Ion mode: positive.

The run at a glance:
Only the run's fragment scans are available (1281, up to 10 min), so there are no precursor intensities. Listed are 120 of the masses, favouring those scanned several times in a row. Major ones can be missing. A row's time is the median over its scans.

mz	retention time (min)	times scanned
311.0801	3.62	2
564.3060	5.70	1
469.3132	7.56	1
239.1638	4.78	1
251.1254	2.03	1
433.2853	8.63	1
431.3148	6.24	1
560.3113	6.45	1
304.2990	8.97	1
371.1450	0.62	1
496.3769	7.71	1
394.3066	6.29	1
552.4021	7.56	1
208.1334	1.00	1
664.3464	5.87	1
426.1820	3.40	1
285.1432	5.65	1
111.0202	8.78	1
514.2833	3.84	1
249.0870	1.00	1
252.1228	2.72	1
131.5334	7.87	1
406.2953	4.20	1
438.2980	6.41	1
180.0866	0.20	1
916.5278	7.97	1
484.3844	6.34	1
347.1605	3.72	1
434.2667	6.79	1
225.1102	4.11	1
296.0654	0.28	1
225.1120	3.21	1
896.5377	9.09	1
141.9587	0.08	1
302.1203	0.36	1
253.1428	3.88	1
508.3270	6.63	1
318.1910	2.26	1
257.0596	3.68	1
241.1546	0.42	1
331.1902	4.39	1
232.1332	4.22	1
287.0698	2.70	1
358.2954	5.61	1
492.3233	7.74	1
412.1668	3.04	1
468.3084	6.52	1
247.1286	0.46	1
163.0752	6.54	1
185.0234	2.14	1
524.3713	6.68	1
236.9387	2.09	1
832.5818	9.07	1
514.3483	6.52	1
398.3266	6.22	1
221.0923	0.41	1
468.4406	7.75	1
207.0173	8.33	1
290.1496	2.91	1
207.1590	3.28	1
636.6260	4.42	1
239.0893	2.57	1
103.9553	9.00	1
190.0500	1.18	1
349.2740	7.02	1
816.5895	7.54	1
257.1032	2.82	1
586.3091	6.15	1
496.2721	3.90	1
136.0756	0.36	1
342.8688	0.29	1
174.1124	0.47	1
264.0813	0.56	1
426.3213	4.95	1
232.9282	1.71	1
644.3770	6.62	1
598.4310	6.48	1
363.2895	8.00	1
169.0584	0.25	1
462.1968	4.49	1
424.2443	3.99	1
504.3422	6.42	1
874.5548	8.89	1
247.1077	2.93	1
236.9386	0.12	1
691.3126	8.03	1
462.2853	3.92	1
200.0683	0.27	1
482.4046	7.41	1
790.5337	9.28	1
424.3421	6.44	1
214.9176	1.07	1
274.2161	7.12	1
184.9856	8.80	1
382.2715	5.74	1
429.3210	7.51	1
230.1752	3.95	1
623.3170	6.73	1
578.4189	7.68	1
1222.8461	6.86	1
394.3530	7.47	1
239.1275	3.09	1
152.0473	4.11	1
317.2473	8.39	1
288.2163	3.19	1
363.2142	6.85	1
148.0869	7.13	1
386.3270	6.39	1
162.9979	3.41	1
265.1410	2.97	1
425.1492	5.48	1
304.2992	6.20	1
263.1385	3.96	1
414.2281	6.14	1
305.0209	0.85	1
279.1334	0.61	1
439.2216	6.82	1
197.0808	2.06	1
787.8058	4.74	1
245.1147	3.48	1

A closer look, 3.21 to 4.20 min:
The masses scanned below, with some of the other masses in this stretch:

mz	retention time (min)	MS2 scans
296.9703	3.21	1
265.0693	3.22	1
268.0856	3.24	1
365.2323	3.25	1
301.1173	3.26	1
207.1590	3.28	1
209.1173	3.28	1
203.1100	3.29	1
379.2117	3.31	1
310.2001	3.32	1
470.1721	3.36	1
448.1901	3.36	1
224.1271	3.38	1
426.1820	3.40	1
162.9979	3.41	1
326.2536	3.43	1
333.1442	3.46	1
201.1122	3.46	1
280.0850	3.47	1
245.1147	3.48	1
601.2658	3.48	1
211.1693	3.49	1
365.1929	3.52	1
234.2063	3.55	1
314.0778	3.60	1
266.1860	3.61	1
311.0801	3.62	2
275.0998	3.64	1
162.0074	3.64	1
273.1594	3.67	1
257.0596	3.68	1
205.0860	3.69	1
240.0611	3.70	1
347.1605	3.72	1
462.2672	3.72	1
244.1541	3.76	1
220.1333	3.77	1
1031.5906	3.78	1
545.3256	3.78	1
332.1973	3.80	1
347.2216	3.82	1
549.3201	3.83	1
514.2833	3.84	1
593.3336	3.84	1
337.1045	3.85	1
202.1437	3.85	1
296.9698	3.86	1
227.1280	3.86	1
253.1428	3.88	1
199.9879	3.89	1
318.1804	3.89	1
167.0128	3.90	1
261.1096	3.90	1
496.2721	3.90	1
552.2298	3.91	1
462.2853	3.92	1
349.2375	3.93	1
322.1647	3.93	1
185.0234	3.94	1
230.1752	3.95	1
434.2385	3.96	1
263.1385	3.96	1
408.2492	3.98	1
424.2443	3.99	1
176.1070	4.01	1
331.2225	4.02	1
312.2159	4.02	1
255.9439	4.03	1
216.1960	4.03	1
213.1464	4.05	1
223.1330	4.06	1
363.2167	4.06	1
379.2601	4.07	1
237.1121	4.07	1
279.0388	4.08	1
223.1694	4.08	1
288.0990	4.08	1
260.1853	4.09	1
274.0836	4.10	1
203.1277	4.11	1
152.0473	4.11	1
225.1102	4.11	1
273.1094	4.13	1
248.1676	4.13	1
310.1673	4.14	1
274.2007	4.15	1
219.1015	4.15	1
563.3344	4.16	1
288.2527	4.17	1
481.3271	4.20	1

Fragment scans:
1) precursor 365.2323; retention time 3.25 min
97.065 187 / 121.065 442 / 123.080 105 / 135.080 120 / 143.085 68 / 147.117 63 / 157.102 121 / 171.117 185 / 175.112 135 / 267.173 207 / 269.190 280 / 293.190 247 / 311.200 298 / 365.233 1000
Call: Likely formula C21H32O5 ([M+H]+, ion C21H33O5+). Likely class: Steroids and steroid derivatives.
Annotated peaks:
365.233 C21H33O5+ (precursor)
311.200 C21H27O2+ (3 H2O lost)
293.190 C21H25O+
269.190 C19H25O+
175.112 C12H15O+
171.117 C13H15+
157.102 C12H13+
147.117 C11H15+
143.085 C11H11+
135.080 C9H11O+
123.080 C8H11O+
121.065 C8H9O+
97.065 C6H9O+
Chance of each structure for C21H32O5 [M+H]+:
20alpha-Dihydrocortisol, CC12CCC(=O)C=C1CCC1C2C(O)CC2(C)C1CCC2(O)C(O)CO: 46%
CC12C(=CC(=O)CC1O)CCC1C2CCC2(C)C1CCC2(O)C(O)CO: 8%
other: 46%

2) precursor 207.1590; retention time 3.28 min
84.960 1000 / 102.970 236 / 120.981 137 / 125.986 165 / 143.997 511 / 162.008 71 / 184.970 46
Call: Tentative composition C10H23O4+. This spectrum alone may not be enough to confirm it. Much of the strong signal is not assigned to this ion.

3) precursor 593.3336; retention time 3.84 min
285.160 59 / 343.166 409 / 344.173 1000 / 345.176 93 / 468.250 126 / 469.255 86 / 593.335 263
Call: Likely formula C33H44N4O6 ([M+H]+, ion C33H45N4O6+). Likely class: Tetrapyrroles and derivatives.
Annotated peaks:
593.335 C33H45N4O6+ (precursor)
468.250 C26H34N3O5+
344.173 C19H24N2O4+•
343.166 C19H23N2O4+
285.160 C17H21N2O2+
Chance of each structure for C33H44N4O6 [M+H]+:
CCC1=C(C)C(Cc2[nH]c(C=C3N=C(CC4NC(=O)C(C)C4CC)C(C)=C3CCC(=O)O)c(CCC(=O)O)c2C)NC1=O (in silico): 16%
other: 84%

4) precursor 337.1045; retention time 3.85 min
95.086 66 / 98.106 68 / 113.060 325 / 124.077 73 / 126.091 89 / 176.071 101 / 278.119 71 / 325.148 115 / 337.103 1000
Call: Ion formula C18H18NaO5+; adduct and structure open. This ion alone may not settle the call.

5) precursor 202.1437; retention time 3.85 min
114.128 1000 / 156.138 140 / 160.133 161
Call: [M+H]+ of C10H19NO3, probably N-Acetylaminooctanoic acid, CCCCCCC(NC(C)=O)C(=O)O. Likely class: Carboxylic acids and derivatives.
Annotated peaks:
160.133 C8H18NO2+ (C2H2O lost)
156.138 C9H18NO+ (CH2O2 lost)
114.128 C7H16N+ (C3H4O3 lost)
Chance of each structure for C10H19NO3 [M+H]+:
N-Acetylaminooctanoic acid, CCCCCCC(NC(C)=O)C(=O)O: 73%
other: 27%

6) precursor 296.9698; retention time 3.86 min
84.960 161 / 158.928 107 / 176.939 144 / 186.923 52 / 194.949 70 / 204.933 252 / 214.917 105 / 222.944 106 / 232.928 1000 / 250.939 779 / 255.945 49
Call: Likely inorganic or metal-containing ion.

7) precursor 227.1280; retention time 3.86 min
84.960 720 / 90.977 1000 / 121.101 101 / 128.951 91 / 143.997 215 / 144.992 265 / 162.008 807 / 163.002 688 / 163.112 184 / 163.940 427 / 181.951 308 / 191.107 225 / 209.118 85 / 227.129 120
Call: Ion formula C12H19O4+; adduct and structure open. A better scan would help confirm this. Much of the strong signal is not assigned to this ion.

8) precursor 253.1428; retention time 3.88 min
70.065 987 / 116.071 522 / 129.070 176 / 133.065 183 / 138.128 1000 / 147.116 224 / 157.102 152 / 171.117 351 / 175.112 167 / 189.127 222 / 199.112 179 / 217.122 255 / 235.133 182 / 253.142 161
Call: Neutral losses: H2O to 235.133, 2 H2O to 217.122, 3 H2O to 199.112, CH2O2 + H2O to 189.127. By mass alone: 147.116 C11H15+, 116.071 C5H10NO2+, 70.065 C4H8N+.

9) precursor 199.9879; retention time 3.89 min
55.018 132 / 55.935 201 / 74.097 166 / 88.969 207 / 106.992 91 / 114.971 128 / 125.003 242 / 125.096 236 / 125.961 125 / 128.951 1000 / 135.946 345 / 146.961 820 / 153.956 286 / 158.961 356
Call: Likely inorganic or metal-containing ion.

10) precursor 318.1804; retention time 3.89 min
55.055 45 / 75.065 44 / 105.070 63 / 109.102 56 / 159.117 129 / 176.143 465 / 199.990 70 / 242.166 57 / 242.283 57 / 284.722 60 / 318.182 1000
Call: By mass alone: 159.117 C12H15+, 109.102 C8H13+, 105.070 C8H9+, 55.055 C4H7+. Candidate ion formulas, none certain: C17H24N3O3+, score 0.24.

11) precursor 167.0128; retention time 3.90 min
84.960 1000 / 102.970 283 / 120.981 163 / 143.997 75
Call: Likely inorganic or metal-containing ion.

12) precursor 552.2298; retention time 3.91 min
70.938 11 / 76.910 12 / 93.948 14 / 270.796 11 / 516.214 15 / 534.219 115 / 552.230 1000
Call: Neutral losses: H2O to 534.219. Candidate ion formulas, none certain: C23H38NO14+, score 0.28.

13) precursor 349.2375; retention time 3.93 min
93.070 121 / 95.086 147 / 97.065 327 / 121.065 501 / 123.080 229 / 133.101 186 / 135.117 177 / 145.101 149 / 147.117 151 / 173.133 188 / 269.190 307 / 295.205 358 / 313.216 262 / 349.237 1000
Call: Tentatively 20beta-dihydrocorticosterone, CC12CCC(=O)C=C1CCC1C2C(O)CC2(C)C(C(O)CO)CCC12 (C21H32O4, [M+H]+). Likely class: Steroids and steroid derivatives.
Annotated peaks:
349.237 C21H33O4+ (precursor)
313.216 C21H29O2+ (2 H2O lost)
295.205 C21H27O+ (3 H2O lost)
269.190 C19H25O+
173.133 C13H17+
147.117 C11H15+
145.101 C11H13+
135.117 C10H15+
133.101 C10H13+
123.080 C8H11O+
121.065 C8H9O+
97.065 C6H9O+
95.086 C7H11+
93.070 C7H9+
Chance of each structure for C21H32O4 [M+H]+:
20beta-dihydrocorticosterone, CC12CCC(=O)C=C1CCC1C2C(O)CC2(C)C(C(O)CO)CCC12: 53%
CC12CCC3C(CCC4=CC(=O)CC(O)C43C)C1CCC2C(O)CO: 5%
other: 42%

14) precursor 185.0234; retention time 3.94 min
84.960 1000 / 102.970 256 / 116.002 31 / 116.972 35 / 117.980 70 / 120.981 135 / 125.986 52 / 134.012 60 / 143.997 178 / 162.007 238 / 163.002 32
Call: Probably not a sample metabolite as such: calcium adduct ion, CaC5H9N2O3+.

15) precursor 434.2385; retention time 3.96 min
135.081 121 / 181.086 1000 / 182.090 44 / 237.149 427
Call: Likely formula C20H32O9 ([M+NH4]+, ion C20H36NO9+).
Annotated peaks:
237.149 C14H21O3+
181.086 C10H13O3+
135.081 C9H11O+

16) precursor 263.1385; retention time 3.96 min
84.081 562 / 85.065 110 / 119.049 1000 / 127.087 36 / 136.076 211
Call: Tentative composition C14H19N2O3+. This spectrum alone may not be enough to confirm it.
Annotated peaks:
136.076 C8H10NO+
119.049 C8H7O+
85.065 C5H9O+
84.081 C5H10N+

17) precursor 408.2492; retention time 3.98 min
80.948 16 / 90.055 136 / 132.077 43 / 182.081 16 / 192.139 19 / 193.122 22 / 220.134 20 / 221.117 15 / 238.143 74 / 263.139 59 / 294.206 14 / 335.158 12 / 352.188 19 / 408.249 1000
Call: By mass alone: 90.055 C3H8NO2+. Candidate ion formulas, none certain: C21H34N3O5+, score 0.38.

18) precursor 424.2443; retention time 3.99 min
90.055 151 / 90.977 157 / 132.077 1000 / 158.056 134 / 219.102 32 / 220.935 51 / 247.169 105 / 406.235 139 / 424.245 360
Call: Tentative composition C21H34N3O6+. Likely class: Carboxylic acids and derivatives.
Annotated peaks:
424.245 C21H34N3O6+ (precursor)
406.235 C21H32N3O5+ (H2O lost)
247.169 C16H23O2+
158.056 C5H8N3O3+
132.077 C4H10N3O2+
90.055 C3H8NO2+

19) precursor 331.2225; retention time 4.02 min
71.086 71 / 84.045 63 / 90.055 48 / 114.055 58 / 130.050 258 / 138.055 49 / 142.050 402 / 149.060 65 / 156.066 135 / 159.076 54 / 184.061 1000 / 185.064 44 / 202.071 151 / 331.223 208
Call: Likely formula C16H30N2O5 ([M+H]+, ion C16H31N2O5+).

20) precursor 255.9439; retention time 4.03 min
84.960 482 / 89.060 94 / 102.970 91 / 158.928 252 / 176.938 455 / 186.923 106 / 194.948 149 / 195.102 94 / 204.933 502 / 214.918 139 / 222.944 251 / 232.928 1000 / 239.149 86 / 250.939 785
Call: Likely inorganic or metal-containing ion.

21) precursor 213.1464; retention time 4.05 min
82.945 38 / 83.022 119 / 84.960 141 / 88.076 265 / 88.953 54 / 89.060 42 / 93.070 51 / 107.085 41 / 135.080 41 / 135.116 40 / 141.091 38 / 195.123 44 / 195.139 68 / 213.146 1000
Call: By mass alone: 135.116 C10H15+, 107.085 C8H11+, 89.060 C4H9O2+.

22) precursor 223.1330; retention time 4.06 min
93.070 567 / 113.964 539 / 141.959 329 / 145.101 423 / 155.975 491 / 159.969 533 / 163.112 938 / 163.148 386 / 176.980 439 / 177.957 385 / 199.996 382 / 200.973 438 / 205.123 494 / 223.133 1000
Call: Ion formula C13H19O3+; adduct and structure open.
Annotated peaks:
223.133 C13H19O3+ (precursor)
205.123 C13H17O2+ (H2O lost)
163.112 C11H15O+ (C2H4O2 lost)
145.101 C11H13+ (C2H6O3 lost)
93.070 C7H9+

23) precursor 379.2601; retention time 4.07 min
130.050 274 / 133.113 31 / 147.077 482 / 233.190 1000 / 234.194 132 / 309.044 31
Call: By mass alone: 147.077 C5H11N2O3+, 130.050 C5H8NO3+. Candidate ion formulas, none certain: C21H35N2O4+, score 0.24.

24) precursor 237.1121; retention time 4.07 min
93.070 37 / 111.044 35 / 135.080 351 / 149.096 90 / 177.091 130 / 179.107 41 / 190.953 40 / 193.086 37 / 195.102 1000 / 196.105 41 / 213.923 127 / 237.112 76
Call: Likely formula C13H16O4 ([M+H]+, ion C13H17O4+).
Annotated peaks:
237.112 C13H17O4+ (precursor)
195.102 C11H15O3+ (C2H2O lost)
179.107 C11H15O2+ (C2H2O2 lost)
177.091 C11H13O2+ (C2H4O2 lost)
149.096 C10H13O+ (C3H4O3 lost)
135.080 C9H11O+

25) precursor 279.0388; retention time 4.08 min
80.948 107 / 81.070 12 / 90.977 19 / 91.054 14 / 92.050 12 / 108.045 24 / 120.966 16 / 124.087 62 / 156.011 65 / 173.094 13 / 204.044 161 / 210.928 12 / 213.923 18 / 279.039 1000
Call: By mass alone: 124.087 C6H10N3+, 108.045 C6H6NO+, 92.050 C6H6N+.

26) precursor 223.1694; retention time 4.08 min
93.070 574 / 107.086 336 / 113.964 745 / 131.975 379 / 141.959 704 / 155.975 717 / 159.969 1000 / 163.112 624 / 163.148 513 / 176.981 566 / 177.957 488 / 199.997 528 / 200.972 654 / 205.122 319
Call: Ion formula C14H23O2+; adduct and structure open. A better scan would help confirm this. Much of the strong signal is not assigned to this ion.

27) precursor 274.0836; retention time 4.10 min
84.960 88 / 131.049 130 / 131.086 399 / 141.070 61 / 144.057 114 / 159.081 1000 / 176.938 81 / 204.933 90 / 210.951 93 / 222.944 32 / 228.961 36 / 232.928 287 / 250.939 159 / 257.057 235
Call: Neutral losses: NH3 to 257.057. Candidate ion formulas, none certain: C11H17NO5P+, score 0.76. Under C11H17NO5P+: peaks explained: 257.057 C11H14O5P+, 141.070 C11H9+, 131.086 C10H11+, 131.049 C9H7O+.

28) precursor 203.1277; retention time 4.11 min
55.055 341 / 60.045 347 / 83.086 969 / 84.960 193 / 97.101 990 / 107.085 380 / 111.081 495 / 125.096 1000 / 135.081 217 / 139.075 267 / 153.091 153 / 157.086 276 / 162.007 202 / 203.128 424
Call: Tentatively Sebacic acid, O=C(O)CCCCCCCCC(=O)O or a related isomer (C10H18O4, [M+H]+).
Annotated peaks:
203.128 C10H19O4+ (precursor)
157.086 C8H13O3+ (C2H6O lost)
153.091 C9H13O2+
139.075 C8H11O2+
135.081 C9H11O+
125.096 C8H13O+ (C2H6O3 lost)
111.081 C7H11O+ (C3H8O3 lost)
107.085 C8H11+
97.101 C7H13+
83.086 C6H11+
55.055 C4H7+

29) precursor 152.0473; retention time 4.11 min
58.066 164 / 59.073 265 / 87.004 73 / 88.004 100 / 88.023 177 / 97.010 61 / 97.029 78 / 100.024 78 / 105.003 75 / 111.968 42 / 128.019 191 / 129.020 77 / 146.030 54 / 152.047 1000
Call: Tentative composition C6H11KNO+. This ion alone may not settle the call.

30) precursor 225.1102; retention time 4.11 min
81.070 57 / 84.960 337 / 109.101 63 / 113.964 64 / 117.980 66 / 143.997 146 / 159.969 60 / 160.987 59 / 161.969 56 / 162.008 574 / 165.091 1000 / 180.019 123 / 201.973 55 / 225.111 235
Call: Elutes with scan 28, and together they fit one molecule, C10H18O4, as [M+H]+ there and [M+Na]+ here. That would make the ion C10H18NaO4+.

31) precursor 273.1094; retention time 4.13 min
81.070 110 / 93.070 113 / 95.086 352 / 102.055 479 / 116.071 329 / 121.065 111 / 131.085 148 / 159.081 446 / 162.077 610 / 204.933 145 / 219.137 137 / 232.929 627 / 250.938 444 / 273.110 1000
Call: Likely inorganic or metal-containing ion. A better scan would help confirm this.

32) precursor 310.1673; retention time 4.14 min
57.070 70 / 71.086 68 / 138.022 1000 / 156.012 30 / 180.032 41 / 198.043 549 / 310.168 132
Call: By mass alone: 71.086 C5H11+, 57.070 C4H9+. Candidate ion formulas, none certain: C13H28NO5S+, score 0.48.

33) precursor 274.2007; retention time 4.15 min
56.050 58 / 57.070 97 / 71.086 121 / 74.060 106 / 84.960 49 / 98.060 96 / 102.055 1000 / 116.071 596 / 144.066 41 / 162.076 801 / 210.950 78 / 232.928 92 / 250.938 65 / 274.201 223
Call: Likely formula C14H27NO4 ([M+H]+, ion C14H28NO4+). Likely class: Carboxylic acids and derivatives.
Annotated peaks:
274.201 C14H28NO4+ (precursor)
162.076 C6H12NO4+
144.066 C6H10NO3+
116.071 C5H10NO2+
102.055 C4H8NO2+
98.060 C5H8NO+
74.060 C3H8NO+
71.086 C5H11+
57.070 C4H9+
56.050 C3H6N+

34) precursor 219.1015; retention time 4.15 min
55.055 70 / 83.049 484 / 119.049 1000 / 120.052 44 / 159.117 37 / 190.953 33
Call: Ion formula C13H15O3+; adduct and structure open. A better scan would help confirm this.
Annotated peaks:
119.049 C8H7O+
83.049 C5H7O+
55.055 C4H7+

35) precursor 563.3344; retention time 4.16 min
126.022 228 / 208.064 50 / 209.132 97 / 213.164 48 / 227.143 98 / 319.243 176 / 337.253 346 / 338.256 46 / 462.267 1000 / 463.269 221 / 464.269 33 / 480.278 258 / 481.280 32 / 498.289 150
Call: Likely formula C27H47NO8S ([M+NH4]+, ion C27H51N2O8S+). Likely class: Steroids and steroid derivatives.
Annotated peaks:
498.289 C26H44NO6S+
480.278 C26H42NO5S+
462.267 C26H40NO4S+
319.243 C24H31+
227.143 C16H19O+
213.164 C16H21+
208.064 C7H14NO4S+
126.022 C2H8NO3S+
Chance of each structure for C27H47NO8S [M+NH4]+:
CC(CCC(=O)NCCS(=O)(=O)O)C1CCC2C3C(O)CC4CC(OCO)CCC4(C)C3CC(O)C12C (in silico): 11%
CC(CCC(=O)NCCS(=O)(=O)O)C1CCC2C3C(OCO)CC4CC(O)CCC4(C)C3CC(O)C12C (in silico): 3%
other: 86%

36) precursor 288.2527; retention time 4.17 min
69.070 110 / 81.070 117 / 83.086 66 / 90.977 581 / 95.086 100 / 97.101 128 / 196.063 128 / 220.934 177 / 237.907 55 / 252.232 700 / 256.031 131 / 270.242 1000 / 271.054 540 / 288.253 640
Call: Likely formula C16H33NO3 ([M+H]+, ion C16H34NO3+). A better scan would help confirm this.
Annotated peaks:
288.253 C16H34NO3+ (precursor)
270.242 C16H32NO2+ (H2O lost)
252.232 C16H30NO+ (2 H2O lost)
97.101 C7H13+
95.086 C7H11+
83.086 C6H11+
81.070 C6H9+
69.070 C5H9+

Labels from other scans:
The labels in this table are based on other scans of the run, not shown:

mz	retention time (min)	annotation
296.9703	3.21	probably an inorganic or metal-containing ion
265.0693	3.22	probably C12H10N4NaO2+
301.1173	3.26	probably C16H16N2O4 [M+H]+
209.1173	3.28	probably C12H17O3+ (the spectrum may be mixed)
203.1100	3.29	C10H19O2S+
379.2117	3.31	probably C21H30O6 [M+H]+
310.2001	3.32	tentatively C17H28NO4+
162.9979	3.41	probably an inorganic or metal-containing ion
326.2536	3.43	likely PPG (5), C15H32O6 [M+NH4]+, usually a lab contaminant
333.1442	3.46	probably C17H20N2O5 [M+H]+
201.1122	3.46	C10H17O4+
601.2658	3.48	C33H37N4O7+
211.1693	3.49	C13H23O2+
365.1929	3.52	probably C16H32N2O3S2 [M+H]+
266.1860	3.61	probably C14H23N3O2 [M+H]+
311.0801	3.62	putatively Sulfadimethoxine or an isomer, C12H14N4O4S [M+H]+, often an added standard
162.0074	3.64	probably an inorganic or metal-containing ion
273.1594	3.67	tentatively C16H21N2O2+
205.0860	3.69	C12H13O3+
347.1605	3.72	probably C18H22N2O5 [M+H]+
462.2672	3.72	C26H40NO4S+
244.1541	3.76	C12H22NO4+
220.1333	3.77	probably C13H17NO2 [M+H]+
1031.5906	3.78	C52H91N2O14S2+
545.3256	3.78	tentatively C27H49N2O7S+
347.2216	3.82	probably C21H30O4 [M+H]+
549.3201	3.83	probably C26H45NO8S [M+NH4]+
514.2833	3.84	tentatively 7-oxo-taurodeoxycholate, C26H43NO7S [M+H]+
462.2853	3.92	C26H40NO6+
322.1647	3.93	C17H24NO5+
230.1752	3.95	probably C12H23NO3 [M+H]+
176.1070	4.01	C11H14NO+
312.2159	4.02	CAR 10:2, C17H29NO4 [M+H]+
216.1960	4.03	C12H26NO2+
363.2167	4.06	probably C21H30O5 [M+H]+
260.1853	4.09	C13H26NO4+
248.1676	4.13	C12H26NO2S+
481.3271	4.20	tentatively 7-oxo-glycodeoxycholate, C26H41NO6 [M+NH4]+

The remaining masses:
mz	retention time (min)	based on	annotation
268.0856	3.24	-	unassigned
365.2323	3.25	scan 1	probably C21H32O5 [M+H]+
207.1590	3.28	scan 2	tentatively C10H23O4+ (the spectrum may be mixed)
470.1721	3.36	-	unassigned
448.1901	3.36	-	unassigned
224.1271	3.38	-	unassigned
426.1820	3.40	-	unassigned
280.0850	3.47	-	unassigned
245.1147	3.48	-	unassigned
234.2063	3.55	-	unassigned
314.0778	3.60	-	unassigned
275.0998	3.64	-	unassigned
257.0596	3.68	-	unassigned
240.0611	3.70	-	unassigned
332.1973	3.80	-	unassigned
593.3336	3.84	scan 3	probably C33H44N4O6 [M+H]+
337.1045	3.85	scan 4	probably C18H18NaO5+
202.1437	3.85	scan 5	likely N-Acetylaminooctanoic acid, C10H19NO3 [M+H]+
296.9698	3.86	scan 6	probably an inorganic or metal-containing ion
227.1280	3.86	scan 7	probably C12H19O4+ (the spectrum may be mixed)
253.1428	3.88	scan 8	unassigned
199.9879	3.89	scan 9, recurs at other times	probably an inorganic or metal-containing ion (perhaps background, or a peak's tail)
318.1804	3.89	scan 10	unassigned
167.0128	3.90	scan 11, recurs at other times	probably an inorganic or metal-containing ion (perhaps background, or a peak's tail)
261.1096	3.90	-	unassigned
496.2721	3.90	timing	probably [M+H-H2O]+ of the molecule that gives 514.2833 (tentatively 7-oxo-taurodeoxycholate)
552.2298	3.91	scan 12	unassigned
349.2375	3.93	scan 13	tentatively 20beta-dihydrocorticosterone, C21H32O4 [M+H]+
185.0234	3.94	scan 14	probably a calcium adduct ion
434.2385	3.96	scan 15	probably C20H32O9 [M+NH4]+
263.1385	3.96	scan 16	tentatively C14H19N2O3+
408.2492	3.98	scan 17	unassigned
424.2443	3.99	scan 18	tentatively C21H34N3O6+
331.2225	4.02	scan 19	probably C16H30N2O5 [M+H]+
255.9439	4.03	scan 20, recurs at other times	probably an inorganic or metal-containing ion (perhaps background, or a peak's tail)
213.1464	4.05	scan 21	unassigned
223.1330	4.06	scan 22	C13H19O3+
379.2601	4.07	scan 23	unassigned
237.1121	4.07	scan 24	probably C13H16O4 [M+H]+
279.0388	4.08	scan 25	unassigned
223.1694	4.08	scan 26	probably C14H23O2+ (the spectrum may be mixed)
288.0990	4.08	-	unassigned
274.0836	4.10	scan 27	unassigned
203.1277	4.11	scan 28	tentatively Sebacic acid or an isomer, C10H18O4 [M+H]+
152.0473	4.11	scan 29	tentatively C6H11KNO+
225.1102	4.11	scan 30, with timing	probably [M+Na]+ of the molecule that gives 203.1277 (tentatively Sebacic acid or an isomer)
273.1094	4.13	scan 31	probably an inorganic or metal-containing ion
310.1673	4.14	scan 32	unassigned
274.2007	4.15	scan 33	probably C14H27NO4 [M+H]+
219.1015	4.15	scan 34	probably C13H15O3+
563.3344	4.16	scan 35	probably C27H47NO8S [M+NH4]+
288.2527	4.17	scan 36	probably C16H33NO3 [M+H]+

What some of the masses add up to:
- At 3.84 min, 2 masses probably come from one molecule, tentatively 7-oxo-taurodeoxycholate (C26H43NO7S): 514.2833 [M+H]+ and 496.2721 [M+H-H2O]+.
- At 4.11 min, 2 masses probably come from one molecule, tentatively Sebacic acid or an isomer (C10H18O4): 203.1277 [M+H]+ and 225.1102 [M+Na]+.